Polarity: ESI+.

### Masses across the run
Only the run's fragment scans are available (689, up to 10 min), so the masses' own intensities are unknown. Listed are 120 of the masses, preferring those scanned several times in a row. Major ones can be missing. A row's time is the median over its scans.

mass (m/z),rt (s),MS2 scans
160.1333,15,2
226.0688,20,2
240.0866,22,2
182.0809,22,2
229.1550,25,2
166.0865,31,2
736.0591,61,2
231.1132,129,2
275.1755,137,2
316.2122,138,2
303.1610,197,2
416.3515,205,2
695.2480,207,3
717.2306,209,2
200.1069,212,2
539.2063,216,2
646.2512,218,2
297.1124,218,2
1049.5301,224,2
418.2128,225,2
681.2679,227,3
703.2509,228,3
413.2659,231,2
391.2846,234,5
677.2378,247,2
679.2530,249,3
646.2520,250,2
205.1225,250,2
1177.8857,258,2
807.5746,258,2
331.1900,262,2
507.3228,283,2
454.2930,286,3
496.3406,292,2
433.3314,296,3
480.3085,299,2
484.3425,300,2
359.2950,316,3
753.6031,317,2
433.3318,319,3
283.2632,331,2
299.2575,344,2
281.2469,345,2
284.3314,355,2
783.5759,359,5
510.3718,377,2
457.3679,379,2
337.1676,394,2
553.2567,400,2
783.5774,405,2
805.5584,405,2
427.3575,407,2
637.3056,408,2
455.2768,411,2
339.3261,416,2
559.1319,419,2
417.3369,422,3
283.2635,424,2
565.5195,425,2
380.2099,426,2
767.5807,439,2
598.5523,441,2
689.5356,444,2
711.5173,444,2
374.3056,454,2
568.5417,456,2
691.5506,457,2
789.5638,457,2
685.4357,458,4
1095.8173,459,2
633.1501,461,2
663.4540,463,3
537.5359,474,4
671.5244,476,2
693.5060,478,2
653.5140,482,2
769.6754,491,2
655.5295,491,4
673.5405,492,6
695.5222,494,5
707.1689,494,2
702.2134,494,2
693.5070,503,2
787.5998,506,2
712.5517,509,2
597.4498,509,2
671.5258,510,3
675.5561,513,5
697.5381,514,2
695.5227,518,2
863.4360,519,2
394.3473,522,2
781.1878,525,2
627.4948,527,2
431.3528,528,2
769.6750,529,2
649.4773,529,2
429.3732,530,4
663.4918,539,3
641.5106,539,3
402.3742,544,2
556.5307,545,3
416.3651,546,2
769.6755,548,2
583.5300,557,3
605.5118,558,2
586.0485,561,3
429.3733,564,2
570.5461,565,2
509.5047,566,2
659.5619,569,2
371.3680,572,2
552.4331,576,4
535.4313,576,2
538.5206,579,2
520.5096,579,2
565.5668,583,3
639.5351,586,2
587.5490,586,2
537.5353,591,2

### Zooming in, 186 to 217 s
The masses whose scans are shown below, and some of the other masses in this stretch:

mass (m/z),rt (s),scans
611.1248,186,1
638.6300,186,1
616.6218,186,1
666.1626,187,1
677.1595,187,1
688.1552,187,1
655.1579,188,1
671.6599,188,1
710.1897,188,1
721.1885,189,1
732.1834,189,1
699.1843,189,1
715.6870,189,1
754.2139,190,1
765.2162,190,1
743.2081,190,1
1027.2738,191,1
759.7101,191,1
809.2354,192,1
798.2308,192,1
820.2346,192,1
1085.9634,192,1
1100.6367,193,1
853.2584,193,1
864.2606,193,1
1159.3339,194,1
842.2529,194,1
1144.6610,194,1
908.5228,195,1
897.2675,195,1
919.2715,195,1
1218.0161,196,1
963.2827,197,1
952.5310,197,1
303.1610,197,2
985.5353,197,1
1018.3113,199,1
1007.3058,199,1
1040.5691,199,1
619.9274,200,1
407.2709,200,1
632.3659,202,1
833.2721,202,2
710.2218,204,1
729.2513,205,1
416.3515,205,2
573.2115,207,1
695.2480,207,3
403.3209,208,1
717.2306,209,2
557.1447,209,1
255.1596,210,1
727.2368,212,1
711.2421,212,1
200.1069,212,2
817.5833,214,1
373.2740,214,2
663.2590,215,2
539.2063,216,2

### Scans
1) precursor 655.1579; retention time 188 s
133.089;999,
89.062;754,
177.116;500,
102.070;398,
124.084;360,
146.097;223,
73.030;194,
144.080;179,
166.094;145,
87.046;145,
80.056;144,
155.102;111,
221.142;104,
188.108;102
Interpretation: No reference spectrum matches. Formula: undetermined. Fragments with one fitting formula: 146.097 C10H12N+, 144.080 C10H10N+.

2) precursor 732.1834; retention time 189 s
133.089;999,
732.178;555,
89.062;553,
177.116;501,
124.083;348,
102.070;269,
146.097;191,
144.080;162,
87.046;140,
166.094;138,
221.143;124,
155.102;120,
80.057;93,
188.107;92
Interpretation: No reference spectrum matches. Formula: undetermined. Fragments with one fitting formula: 146.097 C10H12N+, 144.080 C10H10N+.

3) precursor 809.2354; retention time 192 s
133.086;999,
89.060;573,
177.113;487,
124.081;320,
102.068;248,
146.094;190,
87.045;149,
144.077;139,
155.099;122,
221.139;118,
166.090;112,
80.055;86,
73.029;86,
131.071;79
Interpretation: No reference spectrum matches. Formula: undetermined. Fragments with one fitting formula: 133.086 C6H13O3+, 131.071 C6H11O3+, 89.060 C4H9O2+, 87.045 C4H7O2+, 73.029 C3H5O2+.

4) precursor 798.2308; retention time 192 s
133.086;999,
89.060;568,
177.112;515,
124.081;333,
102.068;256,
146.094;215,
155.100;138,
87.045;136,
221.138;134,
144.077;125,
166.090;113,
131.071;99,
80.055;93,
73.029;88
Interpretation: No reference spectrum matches. Formula: undetermined. Fragments with one fitting formula: 133.086 C6H13O3+, 131.071 C6H11O3+, 89.060 C4H9O2+, 87.045 C4H7O2+, 73.029 C3H5O2+.

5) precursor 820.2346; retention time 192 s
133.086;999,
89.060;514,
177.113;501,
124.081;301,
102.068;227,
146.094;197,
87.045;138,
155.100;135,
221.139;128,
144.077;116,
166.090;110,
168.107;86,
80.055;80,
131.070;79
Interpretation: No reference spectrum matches. Formula: undetermined. Fragments with one fitting formula: 133.086 C6H13O3+, 131.070 C6H11O3+, 89.060 C4H9O2+, 87.045 C4H7O2+.

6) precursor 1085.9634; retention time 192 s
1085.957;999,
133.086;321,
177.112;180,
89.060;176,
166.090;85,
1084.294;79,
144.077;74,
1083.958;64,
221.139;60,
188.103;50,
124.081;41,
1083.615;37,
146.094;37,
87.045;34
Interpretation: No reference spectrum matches. Formula: undetermined. Fragments with one fitting formula: 133.086 C6H13O3+, 89.060 C4H9O2+, 87.045 C4H7O2+.

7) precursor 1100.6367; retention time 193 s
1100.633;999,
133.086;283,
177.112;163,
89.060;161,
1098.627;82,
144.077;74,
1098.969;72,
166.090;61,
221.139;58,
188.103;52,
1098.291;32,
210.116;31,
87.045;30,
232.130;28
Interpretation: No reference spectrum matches. Formula: undetermined. Fragments with one fitting formula: 133.086 C6H13O3+, 89.060 C4H9O2+.

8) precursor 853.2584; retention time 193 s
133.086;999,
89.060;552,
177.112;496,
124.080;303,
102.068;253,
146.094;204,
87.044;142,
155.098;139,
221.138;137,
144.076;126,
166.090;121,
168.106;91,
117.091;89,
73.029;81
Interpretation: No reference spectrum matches. Formula: undetermined. Fragments with one fitting formula: 144.076 C5H10N3O2+, 117.091 C6H13O2+, 89.060 C4H9O2+, 87.044 C4H7O2+, 73.029 C3H5O2+.

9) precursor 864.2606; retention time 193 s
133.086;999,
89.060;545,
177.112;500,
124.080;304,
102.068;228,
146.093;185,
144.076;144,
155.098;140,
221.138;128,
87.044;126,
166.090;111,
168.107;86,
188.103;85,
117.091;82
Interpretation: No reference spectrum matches. Formula: undetermined. Fragments with one fitting formula: 144.076 C5H10N3O2+, 89.060 C4H9O2+, 87.044 C4H7O2+.

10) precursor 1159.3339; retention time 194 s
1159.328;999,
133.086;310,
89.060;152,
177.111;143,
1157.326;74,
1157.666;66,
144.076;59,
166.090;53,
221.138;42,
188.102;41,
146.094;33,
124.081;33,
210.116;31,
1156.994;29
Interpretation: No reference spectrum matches. Formula: undetermined. Fragments with one fitting formula: 144.076 C5H10N3O2+, 89.060 C4H9O2+.

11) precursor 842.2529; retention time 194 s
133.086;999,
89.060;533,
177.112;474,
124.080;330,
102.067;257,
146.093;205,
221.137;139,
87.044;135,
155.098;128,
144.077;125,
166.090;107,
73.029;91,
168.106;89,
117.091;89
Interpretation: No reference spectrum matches. Formula: undetermined. Fragments with one fitting formula: 144.077 C5H10N3O2+, 117.091 C6H13O2+, 89.060 C4H9O2+, 87.044 C4H7O2+, 73.029 C3H5O2+.

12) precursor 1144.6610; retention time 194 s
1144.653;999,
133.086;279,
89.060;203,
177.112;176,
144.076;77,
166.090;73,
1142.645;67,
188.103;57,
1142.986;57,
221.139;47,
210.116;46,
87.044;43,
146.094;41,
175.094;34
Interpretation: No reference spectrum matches. Formula: undetermined. Fragments with one fitting formula: 144.076 C5H10N3O2+, 89.060 C4H9O2+, 87.044 C4H7O2+.

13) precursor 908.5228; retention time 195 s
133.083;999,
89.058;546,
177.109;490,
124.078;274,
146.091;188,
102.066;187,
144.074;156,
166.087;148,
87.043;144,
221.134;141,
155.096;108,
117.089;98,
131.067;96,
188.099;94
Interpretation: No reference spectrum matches. Formula: undetermined. Fragments with one fitting formula: 166.087 C9H12NO2+, 102.066 C3H8N3O+.

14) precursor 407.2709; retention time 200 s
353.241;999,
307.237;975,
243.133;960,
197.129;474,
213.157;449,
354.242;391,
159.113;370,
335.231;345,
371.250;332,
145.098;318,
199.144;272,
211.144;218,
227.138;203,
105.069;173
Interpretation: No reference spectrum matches. Formula: undetermined. Neutral losses: 2 H2O to 371.250. Fragments with one fitting formula: 159.113 C7H15N2O2+.

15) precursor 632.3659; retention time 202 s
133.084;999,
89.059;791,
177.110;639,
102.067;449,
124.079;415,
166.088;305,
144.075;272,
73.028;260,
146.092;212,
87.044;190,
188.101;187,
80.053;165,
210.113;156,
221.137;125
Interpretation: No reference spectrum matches. Formula: undetermined. Fragments with one fitting formula: 87.044 C4H7O2+, 73.028 C3H5O2+.

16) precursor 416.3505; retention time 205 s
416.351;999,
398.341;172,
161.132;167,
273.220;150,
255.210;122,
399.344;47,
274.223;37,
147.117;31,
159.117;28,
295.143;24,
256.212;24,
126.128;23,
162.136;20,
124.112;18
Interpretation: [M+H]+ of C27H45NO2, probably Tomatidine, CC1CCC2(NC1)OC1CC3C4CCC5CC(O)CCC5(C)C4CCC3(C)C1C2C. (p = 0.90).
Fragment ions: 124.112: C8H14N+; 126.128: C8H16N+; 147.117: C11H15+; 159.117: C12H15+; 161.132: C12H17+; 255.210: C19H27+; 398.341: C27H44NO+ (H2O lost); 416.351: precursor
Chance of each structure for C27H45NO2 [M+H]+: 0.90 Tomatidine, CC1CCC2(NC1)OC1CC3C4CCC5CC(O)CCC5(C)C4CCC3(C)C1C2C; 0.10 none of these

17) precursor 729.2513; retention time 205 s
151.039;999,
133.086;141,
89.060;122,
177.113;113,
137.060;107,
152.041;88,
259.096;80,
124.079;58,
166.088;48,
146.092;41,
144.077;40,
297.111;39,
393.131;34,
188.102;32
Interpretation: Ion formula probably C40H41O13+. A better scan would help confirm this. (p = 0.69).
Fragment ions: 89.060: C4H9O2+; 133.086: C6H13O3+; 137.060: C8H9O2+; 151.039: C8H7O3+; 177.113: C8H17O4+; 259.096: C15H15O4+

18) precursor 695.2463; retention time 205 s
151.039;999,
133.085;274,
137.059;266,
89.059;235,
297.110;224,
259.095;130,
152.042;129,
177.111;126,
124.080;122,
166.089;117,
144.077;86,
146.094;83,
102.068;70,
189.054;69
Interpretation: Composition C40H39O11+; not identified further. A better scan would help confirm this. (p = 0.92).
Fragment ions: 137.059: C8H9O2+; 151.039: C8H7O3+; 189.054: C11H9O3+

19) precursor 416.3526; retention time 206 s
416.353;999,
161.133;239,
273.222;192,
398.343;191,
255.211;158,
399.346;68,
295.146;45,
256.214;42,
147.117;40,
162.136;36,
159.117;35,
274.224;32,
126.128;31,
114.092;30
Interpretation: [M+H]+ of C27H45NO2. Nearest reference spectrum Tomatidine, CC1CCC2(NC1)OC1CC3C4CCC5CC(O)CCC5(C)C4CCC3(C)C1C2C; the fit is partial, so an isomer is as likely.
Fragment ions: 114.092: C6H12NO+; 126.128: C8H16N+; 147.117: C11H15+; 159.117: C12H15+; 161.133: C12H17+; 255.211: C19H27+; 273.222: C19H29O+; 398.343: C27H44NO+ (H2O lost); 416.353: precursor

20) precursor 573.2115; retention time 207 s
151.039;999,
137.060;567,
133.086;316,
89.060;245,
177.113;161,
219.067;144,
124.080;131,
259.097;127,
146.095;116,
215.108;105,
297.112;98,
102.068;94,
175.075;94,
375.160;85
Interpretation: Ion formula probably C33H33O9+. A better scan would help confirm this. (p = 0.73).
Fragment ions: 137.060: C8H9O2+; 151.039: C8H7O3+; 175.075: C11H11O2+; 259.097: C15H15O4+; 297.112: C18H17O4+; 375.160: C24H23O4+

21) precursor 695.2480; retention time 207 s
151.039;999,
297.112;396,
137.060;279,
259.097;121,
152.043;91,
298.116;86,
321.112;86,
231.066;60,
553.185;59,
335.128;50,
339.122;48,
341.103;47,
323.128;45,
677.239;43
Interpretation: Composition C40H39O11+; not identified further. (p = 0.95).
Fragment ions: 137.060: C8H9O2+; 151.039: C8H7O3+; 231.066: C13H11O4+; 259.097: C15H15O4+; 297.112: C18H17O4+; 321.112: C20H17O4+; 323.128: C20H19O4+; 335.128: C21H19O4+; 339.122: C20H19O5+; 341.103: C19H17O6+; 553.185: C33H29O8+; 677.239: C40H37O10+ (H2O lost)

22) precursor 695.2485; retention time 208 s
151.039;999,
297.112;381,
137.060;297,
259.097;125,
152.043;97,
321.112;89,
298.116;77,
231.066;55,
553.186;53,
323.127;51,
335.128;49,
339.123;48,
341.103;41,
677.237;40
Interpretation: Composition C40H39O11+; not identified further. (p = 0.95).
Fragment ions: 137.060: C8H9O2+; 151.039: C8H7O3+; 231.066: C13H11O4+; 259.097: C15H15O4+; 297.112: C18H17O4+; 321.112: C20H17O4+; 323.127: C20H19O4+; 335.128: C21H19O4+; 339.123: C20H19O5+; 341.103: C19H17O6+; 553.186: C33H29O8+

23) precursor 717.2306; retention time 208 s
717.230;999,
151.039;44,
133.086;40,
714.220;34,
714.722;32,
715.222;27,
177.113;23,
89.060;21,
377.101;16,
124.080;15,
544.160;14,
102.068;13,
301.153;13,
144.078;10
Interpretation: Composition C40H38NaO11+; not identified further. Another ion of the same compound would help confirm this.

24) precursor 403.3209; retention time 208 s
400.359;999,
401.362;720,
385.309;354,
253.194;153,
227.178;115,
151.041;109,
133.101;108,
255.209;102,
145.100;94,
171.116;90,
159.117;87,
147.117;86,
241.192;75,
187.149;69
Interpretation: Composition C26H43O3+; not identified further. A better scan would help confirm this. Much of the strong signal is not assigned to this ion.

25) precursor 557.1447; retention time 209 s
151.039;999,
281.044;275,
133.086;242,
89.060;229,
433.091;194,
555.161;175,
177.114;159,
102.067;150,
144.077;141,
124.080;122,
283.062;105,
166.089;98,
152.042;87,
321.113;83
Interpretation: C31H25O10+; most likely C31H24O10 as [M+H]+. No structure assigned. (p = 0.74).
Fragment ions: 89.060: C4H9O2+; 151.039: C8H7O3+; 281.044: C16H9O5+; 283.062: C16H11O5+; 321.113: C20H17O4+; 433.091: C24H17O8+

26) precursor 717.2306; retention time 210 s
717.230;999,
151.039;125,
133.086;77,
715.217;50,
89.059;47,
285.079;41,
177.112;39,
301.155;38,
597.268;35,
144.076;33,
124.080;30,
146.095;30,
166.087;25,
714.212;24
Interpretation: Composition C40H38NaO11+; not identified further. Another ion of the same compound would help confirm this. (p = 0.92).
Fragment ions: 151.039: C8H7O3+; 301.155: C20H22NaO+; 717.230: precursor

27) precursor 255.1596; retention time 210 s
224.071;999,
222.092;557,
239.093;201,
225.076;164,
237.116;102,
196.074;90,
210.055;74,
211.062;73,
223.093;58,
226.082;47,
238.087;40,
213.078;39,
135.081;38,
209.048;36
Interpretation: Composition C14H23O4+; not identified further. A better scan would help confirm this. Much of the strong signal is not assigned to this ion.

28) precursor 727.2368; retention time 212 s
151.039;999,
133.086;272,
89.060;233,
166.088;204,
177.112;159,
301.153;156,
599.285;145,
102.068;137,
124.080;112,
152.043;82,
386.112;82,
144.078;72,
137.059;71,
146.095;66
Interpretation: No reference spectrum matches. Formula: undetermined. Fragments with one fitting formula: 133.086 C6H13O3+, 89.060 C4H9O2+.

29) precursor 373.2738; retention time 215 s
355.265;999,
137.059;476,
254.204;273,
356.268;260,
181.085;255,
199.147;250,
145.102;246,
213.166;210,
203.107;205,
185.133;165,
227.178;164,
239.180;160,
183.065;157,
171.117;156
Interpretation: Composition C24H37O3+; not identified further. (p = 0.99). Likely class: Steroids and steroid derivatives.
Fragment ions: 137.059: C8H9O2+; 145.102: C11H13+; 171.117: C13H15+; 185.133: C14H17+; 203.107: C13H15O2+; 239.180: C18H23+; 355.265: C24H35O2+ (H2O lost)

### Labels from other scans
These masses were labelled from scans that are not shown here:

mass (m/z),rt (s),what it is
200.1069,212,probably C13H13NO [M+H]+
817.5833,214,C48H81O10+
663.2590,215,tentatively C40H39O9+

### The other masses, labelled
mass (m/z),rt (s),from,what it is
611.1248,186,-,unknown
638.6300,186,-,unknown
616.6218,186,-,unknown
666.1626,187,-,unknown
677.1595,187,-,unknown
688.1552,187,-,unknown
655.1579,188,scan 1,unknown
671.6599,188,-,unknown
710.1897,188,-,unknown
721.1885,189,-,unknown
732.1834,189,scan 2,unknown
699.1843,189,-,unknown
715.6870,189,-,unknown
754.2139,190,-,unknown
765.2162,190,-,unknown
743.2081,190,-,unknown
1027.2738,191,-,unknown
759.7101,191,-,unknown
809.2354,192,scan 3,unknown
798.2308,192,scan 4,unknown
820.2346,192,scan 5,unknown
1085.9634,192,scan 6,unknown
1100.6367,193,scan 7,unknown
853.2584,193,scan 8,unknown
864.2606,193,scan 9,unknown
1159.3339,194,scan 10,unknown
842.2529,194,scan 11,unknown
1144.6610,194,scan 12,unknown
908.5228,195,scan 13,unknown
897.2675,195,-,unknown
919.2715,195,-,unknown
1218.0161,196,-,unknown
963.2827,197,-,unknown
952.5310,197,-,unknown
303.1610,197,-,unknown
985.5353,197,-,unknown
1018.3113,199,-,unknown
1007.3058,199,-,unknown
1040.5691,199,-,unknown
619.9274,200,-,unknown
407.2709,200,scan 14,unknown
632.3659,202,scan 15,unknown
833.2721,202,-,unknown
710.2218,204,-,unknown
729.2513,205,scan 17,tentatively C40H41O13+
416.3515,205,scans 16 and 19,"likely Tomatidine, C27H45NO2 [M+H]+"
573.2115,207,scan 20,tentatively C33H33O9+
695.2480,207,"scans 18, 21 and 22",probably C40H39O11+
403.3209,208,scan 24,probably C26H43O3+ (the spectrum may be mixed)
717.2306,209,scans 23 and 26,probably C40H38NaO11+
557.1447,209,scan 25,probably C31H24O10 [M+H]+
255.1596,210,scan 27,probably C14H23O4+ (the spectrum may be mixed)
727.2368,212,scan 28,unknown
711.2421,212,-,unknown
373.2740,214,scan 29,C24H37O3+
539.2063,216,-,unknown